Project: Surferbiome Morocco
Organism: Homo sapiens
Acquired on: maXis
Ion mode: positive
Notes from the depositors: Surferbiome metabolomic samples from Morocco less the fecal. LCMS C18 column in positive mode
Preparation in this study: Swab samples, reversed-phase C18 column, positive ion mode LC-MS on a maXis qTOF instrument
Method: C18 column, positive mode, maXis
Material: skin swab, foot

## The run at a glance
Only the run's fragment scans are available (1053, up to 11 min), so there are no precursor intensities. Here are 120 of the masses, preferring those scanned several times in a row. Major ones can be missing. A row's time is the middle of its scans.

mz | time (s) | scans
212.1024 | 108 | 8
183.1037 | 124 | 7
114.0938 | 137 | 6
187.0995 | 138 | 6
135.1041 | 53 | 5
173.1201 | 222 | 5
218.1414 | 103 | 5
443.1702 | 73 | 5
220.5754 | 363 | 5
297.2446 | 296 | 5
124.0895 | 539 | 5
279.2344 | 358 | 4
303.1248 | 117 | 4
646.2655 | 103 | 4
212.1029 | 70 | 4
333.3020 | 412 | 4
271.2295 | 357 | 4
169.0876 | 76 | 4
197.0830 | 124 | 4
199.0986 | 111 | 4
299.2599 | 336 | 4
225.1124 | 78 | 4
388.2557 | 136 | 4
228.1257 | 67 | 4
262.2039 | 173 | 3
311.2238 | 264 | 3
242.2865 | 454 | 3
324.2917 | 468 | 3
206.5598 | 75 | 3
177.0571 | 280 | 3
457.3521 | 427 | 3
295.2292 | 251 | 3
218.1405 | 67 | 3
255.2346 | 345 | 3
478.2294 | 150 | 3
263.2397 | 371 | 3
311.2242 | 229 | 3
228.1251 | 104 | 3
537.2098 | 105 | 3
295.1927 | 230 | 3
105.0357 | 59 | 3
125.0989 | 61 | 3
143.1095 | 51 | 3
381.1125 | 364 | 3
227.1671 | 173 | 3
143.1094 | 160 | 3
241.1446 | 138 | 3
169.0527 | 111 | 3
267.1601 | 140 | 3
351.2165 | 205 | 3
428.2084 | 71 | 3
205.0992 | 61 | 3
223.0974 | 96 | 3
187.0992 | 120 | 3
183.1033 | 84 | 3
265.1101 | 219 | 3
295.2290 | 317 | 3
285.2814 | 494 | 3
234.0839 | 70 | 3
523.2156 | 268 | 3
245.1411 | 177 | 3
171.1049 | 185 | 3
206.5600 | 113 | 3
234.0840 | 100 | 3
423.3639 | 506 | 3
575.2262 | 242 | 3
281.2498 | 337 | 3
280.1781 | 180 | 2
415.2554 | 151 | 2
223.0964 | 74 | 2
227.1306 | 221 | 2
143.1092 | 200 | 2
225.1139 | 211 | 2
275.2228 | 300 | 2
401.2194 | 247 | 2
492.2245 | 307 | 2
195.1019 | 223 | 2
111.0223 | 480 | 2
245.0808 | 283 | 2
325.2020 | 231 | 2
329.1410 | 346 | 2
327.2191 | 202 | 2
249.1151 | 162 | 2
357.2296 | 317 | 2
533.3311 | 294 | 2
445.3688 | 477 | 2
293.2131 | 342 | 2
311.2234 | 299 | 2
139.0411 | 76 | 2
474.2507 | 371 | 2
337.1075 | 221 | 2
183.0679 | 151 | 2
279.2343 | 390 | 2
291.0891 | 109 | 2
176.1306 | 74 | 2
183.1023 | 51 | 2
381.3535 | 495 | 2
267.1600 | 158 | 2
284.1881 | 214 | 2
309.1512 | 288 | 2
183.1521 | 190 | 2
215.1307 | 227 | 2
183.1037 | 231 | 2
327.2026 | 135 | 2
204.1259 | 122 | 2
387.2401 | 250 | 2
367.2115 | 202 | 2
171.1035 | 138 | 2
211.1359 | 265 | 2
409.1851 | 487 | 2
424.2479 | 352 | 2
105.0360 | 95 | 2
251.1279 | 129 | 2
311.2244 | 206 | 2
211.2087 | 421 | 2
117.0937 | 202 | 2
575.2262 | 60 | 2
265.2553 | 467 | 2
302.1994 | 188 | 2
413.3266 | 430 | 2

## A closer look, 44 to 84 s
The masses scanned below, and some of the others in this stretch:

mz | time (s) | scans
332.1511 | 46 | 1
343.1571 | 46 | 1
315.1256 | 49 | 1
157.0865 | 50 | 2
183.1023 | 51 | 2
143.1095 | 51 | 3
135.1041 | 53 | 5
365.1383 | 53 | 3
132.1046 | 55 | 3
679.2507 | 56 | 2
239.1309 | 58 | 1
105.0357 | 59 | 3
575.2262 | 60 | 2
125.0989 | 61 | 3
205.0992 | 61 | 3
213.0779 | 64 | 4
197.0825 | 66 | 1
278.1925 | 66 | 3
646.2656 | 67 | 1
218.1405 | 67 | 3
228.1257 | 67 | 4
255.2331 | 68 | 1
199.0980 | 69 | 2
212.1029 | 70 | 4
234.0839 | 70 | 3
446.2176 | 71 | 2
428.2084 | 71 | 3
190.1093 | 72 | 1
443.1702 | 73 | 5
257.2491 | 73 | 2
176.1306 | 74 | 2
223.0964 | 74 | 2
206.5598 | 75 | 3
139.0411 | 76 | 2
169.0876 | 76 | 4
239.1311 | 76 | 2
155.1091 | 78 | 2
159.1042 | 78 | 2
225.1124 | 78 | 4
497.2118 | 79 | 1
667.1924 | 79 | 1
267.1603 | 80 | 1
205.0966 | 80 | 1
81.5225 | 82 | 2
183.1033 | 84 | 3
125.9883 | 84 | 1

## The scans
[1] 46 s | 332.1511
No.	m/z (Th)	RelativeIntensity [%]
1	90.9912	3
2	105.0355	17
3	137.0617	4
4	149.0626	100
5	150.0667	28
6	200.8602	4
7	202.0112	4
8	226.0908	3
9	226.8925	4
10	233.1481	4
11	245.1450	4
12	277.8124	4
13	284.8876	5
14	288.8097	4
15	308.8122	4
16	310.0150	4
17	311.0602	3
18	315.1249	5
Composition C18H22NO5+; not identified further. A better scan would help confirm this. Estimated probability 0.94.
Peak assignments: m/z 105.0355 C7H5O+; m/z 149.0626 C9H9O2+; m/z 315.1249 C18H19O5+ (NH3 lost)

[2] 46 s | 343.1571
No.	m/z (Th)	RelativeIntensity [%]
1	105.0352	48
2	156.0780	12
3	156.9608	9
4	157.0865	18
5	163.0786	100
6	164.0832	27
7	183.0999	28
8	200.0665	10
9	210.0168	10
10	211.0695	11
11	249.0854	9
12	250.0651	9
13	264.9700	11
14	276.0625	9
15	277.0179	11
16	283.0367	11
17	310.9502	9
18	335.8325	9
Composition C20H23O5+; not identified further.

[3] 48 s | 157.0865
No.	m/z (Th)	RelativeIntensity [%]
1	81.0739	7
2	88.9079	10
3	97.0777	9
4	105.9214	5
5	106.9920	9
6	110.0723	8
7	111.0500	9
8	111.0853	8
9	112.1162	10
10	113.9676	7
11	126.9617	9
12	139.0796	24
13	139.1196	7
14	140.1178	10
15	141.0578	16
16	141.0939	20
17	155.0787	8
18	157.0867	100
Composition C8H13O3+; not identified further. A better scan would help confirm this.

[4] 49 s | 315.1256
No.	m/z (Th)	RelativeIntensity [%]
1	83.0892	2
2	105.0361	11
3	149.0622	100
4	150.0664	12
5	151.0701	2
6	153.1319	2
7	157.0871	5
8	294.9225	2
Likely Diethylene glycol dibenzoate, O=C(OCCOCCOC(=O)c1ccccc1)c1ccccc1 (C18H18O5, [M+H]+). A better scan would help confirm this. Estimated probability 0.83.
Peak assignments: m/z 105.0361 C7H5O+ benzoyl; m/z 149.0622 C9H9O2+; m/z 157.0871 C8H13O3+
Structure candidates for C18H18O5 [M+H]+, most likely first: Diethylene glycol dibenzoate, O=C(OCCOCCOC(=O)c1ccccc1)c1ccccc1, p=83%; not listed, p=17%

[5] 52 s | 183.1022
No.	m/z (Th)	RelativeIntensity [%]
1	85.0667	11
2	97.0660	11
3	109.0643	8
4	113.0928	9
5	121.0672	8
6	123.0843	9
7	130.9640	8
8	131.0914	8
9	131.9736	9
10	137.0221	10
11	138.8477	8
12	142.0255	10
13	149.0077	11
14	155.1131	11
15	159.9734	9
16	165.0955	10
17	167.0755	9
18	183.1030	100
Composition C10H15O3+; not identified further.

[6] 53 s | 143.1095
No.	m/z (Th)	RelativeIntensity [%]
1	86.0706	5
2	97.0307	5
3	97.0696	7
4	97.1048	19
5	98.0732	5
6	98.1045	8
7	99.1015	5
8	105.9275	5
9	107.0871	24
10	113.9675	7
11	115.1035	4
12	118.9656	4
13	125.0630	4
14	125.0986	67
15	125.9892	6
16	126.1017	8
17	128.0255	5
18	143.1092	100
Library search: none. No confident formula. Neutral losses: H2O to 125.0986, 2 H2O to 107.0871, CH2O2 to 97.1048. By mass alone: 125.0986 C8H13O+.

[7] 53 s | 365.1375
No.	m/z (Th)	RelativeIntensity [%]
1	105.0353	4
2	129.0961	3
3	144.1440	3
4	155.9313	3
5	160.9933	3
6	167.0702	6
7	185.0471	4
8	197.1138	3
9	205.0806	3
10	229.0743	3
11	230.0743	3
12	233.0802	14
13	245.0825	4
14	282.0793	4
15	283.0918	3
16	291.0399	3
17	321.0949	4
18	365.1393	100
Composition C20H22NaO5+; not identified further. This ion alone may not settle the call.

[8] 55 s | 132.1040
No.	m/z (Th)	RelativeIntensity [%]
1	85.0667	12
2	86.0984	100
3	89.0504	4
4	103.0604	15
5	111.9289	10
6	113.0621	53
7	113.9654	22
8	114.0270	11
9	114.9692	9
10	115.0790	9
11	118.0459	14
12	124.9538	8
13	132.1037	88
Ion formula probably C6H14NO2+. A better scan would help confirm this.

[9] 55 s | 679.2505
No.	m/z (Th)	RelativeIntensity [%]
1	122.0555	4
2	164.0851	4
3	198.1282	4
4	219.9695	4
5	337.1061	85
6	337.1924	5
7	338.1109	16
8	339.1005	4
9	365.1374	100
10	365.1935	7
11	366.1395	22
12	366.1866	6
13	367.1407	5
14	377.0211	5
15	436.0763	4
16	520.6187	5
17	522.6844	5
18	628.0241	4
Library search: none. No confident formula.

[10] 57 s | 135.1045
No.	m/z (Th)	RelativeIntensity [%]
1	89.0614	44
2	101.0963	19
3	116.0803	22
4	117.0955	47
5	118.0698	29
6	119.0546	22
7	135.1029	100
C6H15O3+; most likely C6H14O3 as [M+H]+. No structure assigned.

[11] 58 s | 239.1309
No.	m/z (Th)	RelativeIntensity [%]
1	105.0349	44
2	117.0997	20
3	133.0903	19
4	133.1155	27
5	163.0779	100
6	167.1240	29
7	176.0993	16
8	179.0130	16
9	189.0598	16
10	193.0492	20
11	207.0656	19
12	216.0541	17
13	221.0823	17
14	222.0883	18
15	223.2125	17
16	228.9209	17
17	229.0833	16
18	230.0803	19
Ion formula probably C13H19O4+. A better scan would help confirm this. Much of the strong signal is not assigned to this ion.

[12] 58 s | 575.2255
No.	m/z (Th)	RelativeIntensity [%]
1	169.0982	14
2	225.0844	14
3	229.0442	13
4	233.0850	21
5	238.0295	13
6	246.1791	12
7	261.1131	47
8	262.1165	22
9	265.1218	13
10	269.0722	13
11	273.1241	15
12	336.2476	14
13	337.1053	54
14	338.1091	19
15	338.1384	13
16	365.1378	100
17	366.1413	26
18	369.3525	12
C31H36NaO9+; most likely C31H36O9 as [M+Na]+. No structure assigned. A better scan would help confirm this. Estimated probability 0.74.
Peak assignments: m/z 233.0850 C13H13O4+; m/z 337.1053 C18H18NaO5+

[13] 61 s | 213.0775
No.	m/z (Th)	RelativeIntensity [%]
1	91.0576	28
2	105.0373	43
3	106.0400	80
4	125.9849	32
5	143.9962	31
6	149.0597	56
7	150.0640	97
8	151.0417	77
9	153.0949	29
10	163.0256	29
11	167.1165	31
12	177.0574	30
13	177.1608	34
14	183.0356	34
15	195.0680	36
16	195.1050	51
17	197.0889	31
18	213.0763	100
Ion formula probably C10H13O5+. Much of the strong signal is not assigned to this ion.

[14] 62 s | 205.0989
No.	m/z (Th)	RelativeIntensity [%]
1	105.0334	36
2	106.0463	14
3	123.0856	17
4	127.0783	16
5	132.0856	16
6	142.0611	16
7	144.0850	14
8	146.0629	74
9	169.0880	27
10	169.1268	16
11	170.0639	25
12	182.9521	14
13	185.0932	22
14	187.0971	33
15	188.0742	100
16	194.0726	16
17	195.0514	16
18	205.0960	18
Composition C11H13N2O2+; not identified further.

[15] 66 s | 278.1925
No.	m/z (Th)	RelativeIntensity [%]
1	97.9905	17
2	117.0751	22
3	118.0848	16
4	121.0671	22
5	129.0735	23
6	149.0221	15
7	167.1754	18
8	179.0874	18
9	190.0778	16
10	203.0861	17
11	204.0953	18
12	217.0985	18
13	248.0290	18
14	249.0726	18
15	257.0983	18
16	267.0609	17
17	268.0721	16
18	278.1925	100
Ion formula probably C20H24N+. A better scan would help confirm this. Much of the strong signal is not assigned to this ion.

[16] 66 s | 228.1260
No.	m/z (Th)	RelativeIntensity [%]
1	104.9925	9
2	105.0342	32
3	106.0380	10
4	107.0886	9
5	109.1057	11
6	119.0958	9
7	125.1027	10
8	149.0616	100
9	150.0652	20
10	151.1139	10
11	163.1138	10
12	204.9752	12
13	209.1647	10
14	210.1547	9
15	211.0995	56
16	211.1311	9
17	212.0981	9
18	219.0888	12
Ion formula probably C11H18NO4+. Estimated probability 0.52.
Peak assignments: m/z 105.0342 C7H5O+; m/z 149.0616 C9H9O2+; m/z 151.1139 C10H15O+ (CH3NO3 lost); m/z 211.0995 C11H15O4+ (NH3 lost)

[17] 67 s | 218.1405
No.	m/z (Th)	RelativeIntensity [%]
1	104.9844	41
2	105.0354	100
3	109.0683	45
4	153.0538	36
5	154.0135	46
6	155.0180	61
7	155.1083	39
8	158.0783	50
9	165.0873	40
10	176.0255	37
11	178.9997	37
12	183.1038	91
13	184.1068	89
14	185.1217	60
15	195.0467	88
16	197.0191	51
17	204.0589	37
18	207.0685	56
Ion formula probably C10H20NO4+. Much of the strong signal is not assigned to this ion.

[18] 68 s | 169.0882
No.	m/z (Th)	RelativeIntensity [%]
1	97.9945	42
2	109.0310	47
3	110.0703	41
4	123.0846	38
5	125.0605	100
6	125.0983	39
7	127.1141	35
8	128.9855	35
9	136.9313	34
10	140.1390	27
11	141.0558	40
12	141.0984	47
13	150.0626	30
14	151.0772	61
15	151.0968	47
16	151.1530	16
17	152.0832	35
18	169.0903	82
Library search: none. Formula candidates: C9H13O3+, score 0.71. If right, neutral C9H12O3, [M+H]+. Assuming C9H13O3+: peaks explained: 151.0772 C9H11O2+, 141.0558 C7H9O3+, 125.0983 C8H13O+, 125.0605 C7H9O2+, 109.0310 C6H5O2+. Neutral losses: H2O to 151.0772, C2H4 to 141.0558, CO2 to 125.0983.

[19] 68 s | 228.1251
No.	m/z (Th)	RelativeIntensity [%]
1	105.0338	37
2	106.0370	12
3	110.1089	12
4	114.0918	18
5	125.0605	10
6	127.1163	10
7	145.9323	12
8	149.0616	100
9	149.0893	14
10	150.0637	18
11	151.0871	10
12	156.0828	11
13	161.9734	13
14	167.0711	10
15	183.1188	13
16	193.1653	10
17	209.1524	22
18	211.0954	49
Ion formula probably C11H18NO4+. Estimated probability 0.81.
Peak assignments: m/z 105.0338 C7H5O+; m/z 114.0918 C6H12NO+; m/z 125.0605 C7H9O2+; m/z 149.0616 C9H9O2+; m/z 156.0828 C11H10N+; m/z 167.0711 C9H11O3+ (C2H7NO lost)

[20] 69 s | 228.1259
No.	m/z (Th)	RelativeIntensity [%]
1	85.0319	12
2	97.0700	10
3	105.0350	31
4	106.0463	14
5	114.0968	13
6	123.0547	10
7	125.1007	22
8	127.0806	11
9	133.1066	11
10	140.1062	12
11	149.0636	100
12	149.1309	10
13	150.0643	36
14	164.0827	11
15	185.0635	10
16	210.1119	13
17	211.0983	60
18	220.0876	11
Composition C11H18NO4+; not identified further. A better scan would help confirm this. Much of the strong signal is not assigned to this ion.

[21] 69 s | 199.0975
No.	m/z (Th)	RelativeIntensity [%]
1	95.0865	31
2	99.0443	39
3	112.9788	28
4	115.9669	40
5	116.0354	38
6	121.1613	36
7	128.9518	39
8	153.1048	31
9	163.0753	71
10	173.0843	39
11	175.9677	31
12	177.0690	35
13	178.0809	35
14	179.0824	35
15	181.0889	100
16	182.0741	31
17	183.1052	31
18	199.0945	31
Ion formula probably C10H15O4+. Much of the strong signal is not assigned to this ion.

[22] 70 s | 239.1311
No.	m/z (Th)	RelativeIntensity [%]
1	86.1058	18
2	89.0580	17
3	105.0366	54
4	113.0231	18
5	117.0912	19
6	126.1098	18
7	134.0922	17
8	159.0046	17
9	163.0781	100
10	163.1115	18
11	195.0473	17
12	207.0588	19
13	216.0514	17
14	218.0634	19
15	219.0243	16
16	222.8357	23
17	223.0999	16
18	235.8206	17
Ion formula probably C13H19O4+. A better scan would help confirm this. Much of the strong signal is not assigned to this ion.

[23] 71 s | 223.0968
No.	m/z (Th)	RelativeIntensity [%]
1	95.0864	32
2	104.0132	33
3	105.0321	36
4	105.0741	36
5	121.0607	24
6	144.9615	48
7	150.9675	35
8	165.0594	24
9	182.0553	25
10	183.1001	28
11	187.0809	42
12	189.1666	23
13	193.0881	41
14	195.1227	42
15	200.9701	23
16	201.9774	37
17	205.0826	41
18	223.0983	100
Ion formula probably C12H15O4+. A better scan would help confirm this. Much of the strong signal is not assigned to this ion.

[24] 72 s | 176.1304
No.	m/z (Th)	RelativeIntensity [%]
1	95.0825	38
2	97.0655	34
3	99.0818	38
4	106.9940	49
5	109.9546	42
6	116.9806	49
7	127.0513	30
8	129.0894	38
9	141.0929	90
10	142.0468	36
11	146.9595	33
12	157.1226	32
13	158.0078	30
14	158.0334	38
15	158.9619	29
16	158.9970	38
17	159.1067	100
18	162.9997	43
Composition C8H18NO3+; not identified further. A better scan would help confirm this. Much of the strong signal is not assigned to this ion.

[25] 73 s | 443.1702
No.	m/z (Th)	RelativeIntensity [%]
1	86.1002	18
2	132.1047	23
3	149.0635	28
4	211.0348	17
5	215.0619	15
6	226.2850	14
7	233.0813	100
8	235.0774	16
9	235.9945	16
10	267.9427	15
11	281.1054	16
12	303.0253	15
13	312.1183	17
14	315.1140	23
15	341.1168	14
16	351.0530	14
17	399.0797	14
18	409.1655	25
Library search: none. No confident formula. By mass alone: 132.1047 C6H14NO2+.

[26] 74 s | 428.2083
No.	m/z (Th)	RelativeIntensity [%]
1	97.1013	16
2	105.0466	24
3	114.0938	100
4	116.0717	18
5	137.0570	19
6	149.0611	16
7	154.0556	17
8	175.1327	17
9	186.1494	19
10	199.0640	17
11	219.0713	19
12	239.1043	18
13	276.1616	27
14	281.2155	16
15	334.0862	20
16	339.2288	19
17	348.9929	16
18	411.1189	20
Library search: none. No confident formula. By mass alone: 116.0717 C5H10NO2+, 114.0938 C6H12NO+, 97.1013 C7H13+.

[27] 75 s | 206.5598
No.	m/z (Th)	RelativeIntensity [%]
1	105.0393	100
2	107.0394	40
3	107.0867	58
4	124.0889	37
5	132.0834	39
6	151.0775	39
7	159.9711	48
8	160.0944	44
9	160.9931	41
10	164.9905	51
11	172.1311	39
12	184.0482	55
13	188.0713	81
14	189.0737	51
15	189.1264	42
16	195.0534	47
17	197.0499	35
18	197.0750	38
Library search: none. No confident formula.

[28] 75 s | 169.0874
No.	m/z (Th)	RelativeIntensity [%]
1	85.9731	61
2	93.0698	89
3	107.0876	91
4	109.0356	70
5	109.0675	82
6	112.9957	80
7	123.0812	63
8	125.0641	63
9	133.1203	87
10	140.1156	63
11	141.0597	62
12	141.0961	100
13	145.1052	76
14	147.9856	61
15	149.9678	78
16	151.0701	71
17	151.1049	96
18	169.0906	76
Ion formula probably C9H13O3+.

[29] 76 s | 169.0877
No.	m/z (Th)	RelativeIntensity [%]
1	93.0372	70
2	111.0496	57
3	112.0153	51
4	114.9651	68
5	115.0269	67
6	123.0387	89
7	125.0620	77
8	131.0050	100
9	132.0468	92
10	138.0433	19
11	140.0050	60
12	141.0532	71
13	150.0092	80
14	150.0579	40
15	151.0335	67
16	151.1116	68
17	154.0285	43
Ion formula probably C9H13O3+. A better scan would help confirm this. Much of the strong signal is not assigned to this ion.

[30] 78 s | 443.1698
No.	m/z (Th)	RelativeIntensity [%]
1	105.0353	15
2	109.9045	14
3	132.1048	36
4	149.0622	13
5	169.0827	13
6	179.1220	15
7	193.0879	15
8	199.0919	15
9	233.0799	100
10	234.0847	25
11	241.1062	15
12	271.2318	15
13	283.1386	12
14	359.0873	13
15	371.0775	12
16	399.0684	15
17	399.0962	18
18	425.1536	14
Ion formula probably C22H28NaO8+.

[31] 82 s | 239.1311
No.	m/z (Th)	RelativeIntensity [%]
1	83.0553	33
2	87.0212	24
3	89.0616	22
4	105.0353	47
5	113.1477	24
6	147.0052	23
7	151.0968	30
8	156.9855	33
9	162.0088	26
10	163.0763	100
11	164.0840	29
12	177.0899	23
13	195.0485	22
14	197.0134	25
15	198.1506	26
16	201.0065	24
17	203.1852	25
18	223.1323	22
Ion formula probably C13H19O4+. A better scan would help confirm this. Much of the strong signal is not assigned to this ion.

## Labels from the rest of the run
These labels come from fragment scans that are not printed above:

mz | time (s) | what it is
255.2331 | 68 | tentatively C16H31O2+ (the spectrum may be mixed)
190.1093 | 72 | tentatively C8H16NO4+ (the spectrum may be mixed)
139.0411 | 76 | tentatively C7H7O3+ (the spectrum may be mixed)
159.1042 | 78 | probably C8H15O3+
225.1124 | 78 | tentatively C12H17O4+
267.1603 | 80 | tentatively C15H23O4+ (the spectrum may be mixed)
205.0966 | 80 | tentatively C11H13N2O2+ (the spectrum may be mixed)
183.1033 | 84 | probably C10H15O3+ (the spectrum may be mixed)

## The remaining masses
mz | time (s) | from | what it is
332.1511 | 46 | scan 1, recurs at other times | probably C18H22NO5+ (perhaps background, or a peak's tail)
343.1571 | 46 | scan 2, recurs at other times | probably C20H23O5+ (perhaps background, or a peak's tail)
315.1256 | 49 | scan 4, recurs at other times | likely Diethylene glycol dibenzoate, C18H18O5 [M+H]+, usually a lab contaminant (perhaps background, or a peak's tail)
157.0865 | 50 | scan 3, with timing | probably C8H13O3+, though it may just be [M+Na]+ of the molecule that gives 135.1041 (C6H14O3)
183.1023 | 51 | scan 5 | probably C10H15O3+
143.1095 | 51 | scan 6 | unknown
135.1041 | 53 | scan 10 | probably C6H14O3 [M+H]+
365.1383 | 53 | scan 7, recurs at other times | probably C20H22NaO5+ (perhaps background, or a peak's tail)
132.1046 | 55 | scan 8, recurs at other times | tentatively C6H14NO2+ (perhaps background, or a peak's tail)
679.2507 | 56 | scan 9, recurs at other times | unknown (perhaps background, or a peak's tail)
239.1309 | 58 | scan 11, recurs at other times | tentatively C13H19O4+ (the spectrum may be mixed) (perhaps background, or a peak's tail)
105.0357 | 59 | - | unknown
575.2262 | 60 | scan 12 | probably C31H36O9 [M+Na]+
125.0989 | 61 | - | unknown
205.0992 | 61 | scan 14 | probably C11H13N2O2+
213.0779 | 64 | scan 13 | tentatively C10H13O5+ (the spectrum may be mixed)
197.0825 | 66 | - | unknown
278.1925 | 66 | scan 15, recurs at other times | tentatively C20H24N+ (the spectrum may be mixed) (perhaps background, or a peak's tail)
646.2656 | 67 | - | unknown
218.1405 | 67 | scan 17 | tentatively C10H20NO4+ (the spectrum may be mixed)
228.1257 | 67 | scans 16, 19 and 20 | tentatively C11H18NO4+
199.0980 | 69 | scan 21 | tentatively C10H15O4+ (the spectrum may be mixed)
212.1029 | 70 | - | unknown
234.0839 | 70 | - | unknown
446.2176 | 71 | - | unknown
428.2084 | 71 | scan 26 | unknown
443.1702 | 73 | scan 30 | tentatively C22H28NaO8+
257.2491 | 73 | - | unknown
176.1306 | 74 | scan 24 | probably C8H18NO3+ (the spectrum may be mixed)
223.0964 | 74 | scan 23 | tentatively C12H15O4+ (the spectrum may be mixed)
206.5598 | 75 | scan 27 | unknown
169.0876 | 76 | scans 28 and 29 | tentatively C9H13O3+
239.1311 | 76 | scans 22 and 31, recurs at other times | tentatively C13H19O4+ (the spectrum may be mixed) (perhaps background, or a peak's tail)
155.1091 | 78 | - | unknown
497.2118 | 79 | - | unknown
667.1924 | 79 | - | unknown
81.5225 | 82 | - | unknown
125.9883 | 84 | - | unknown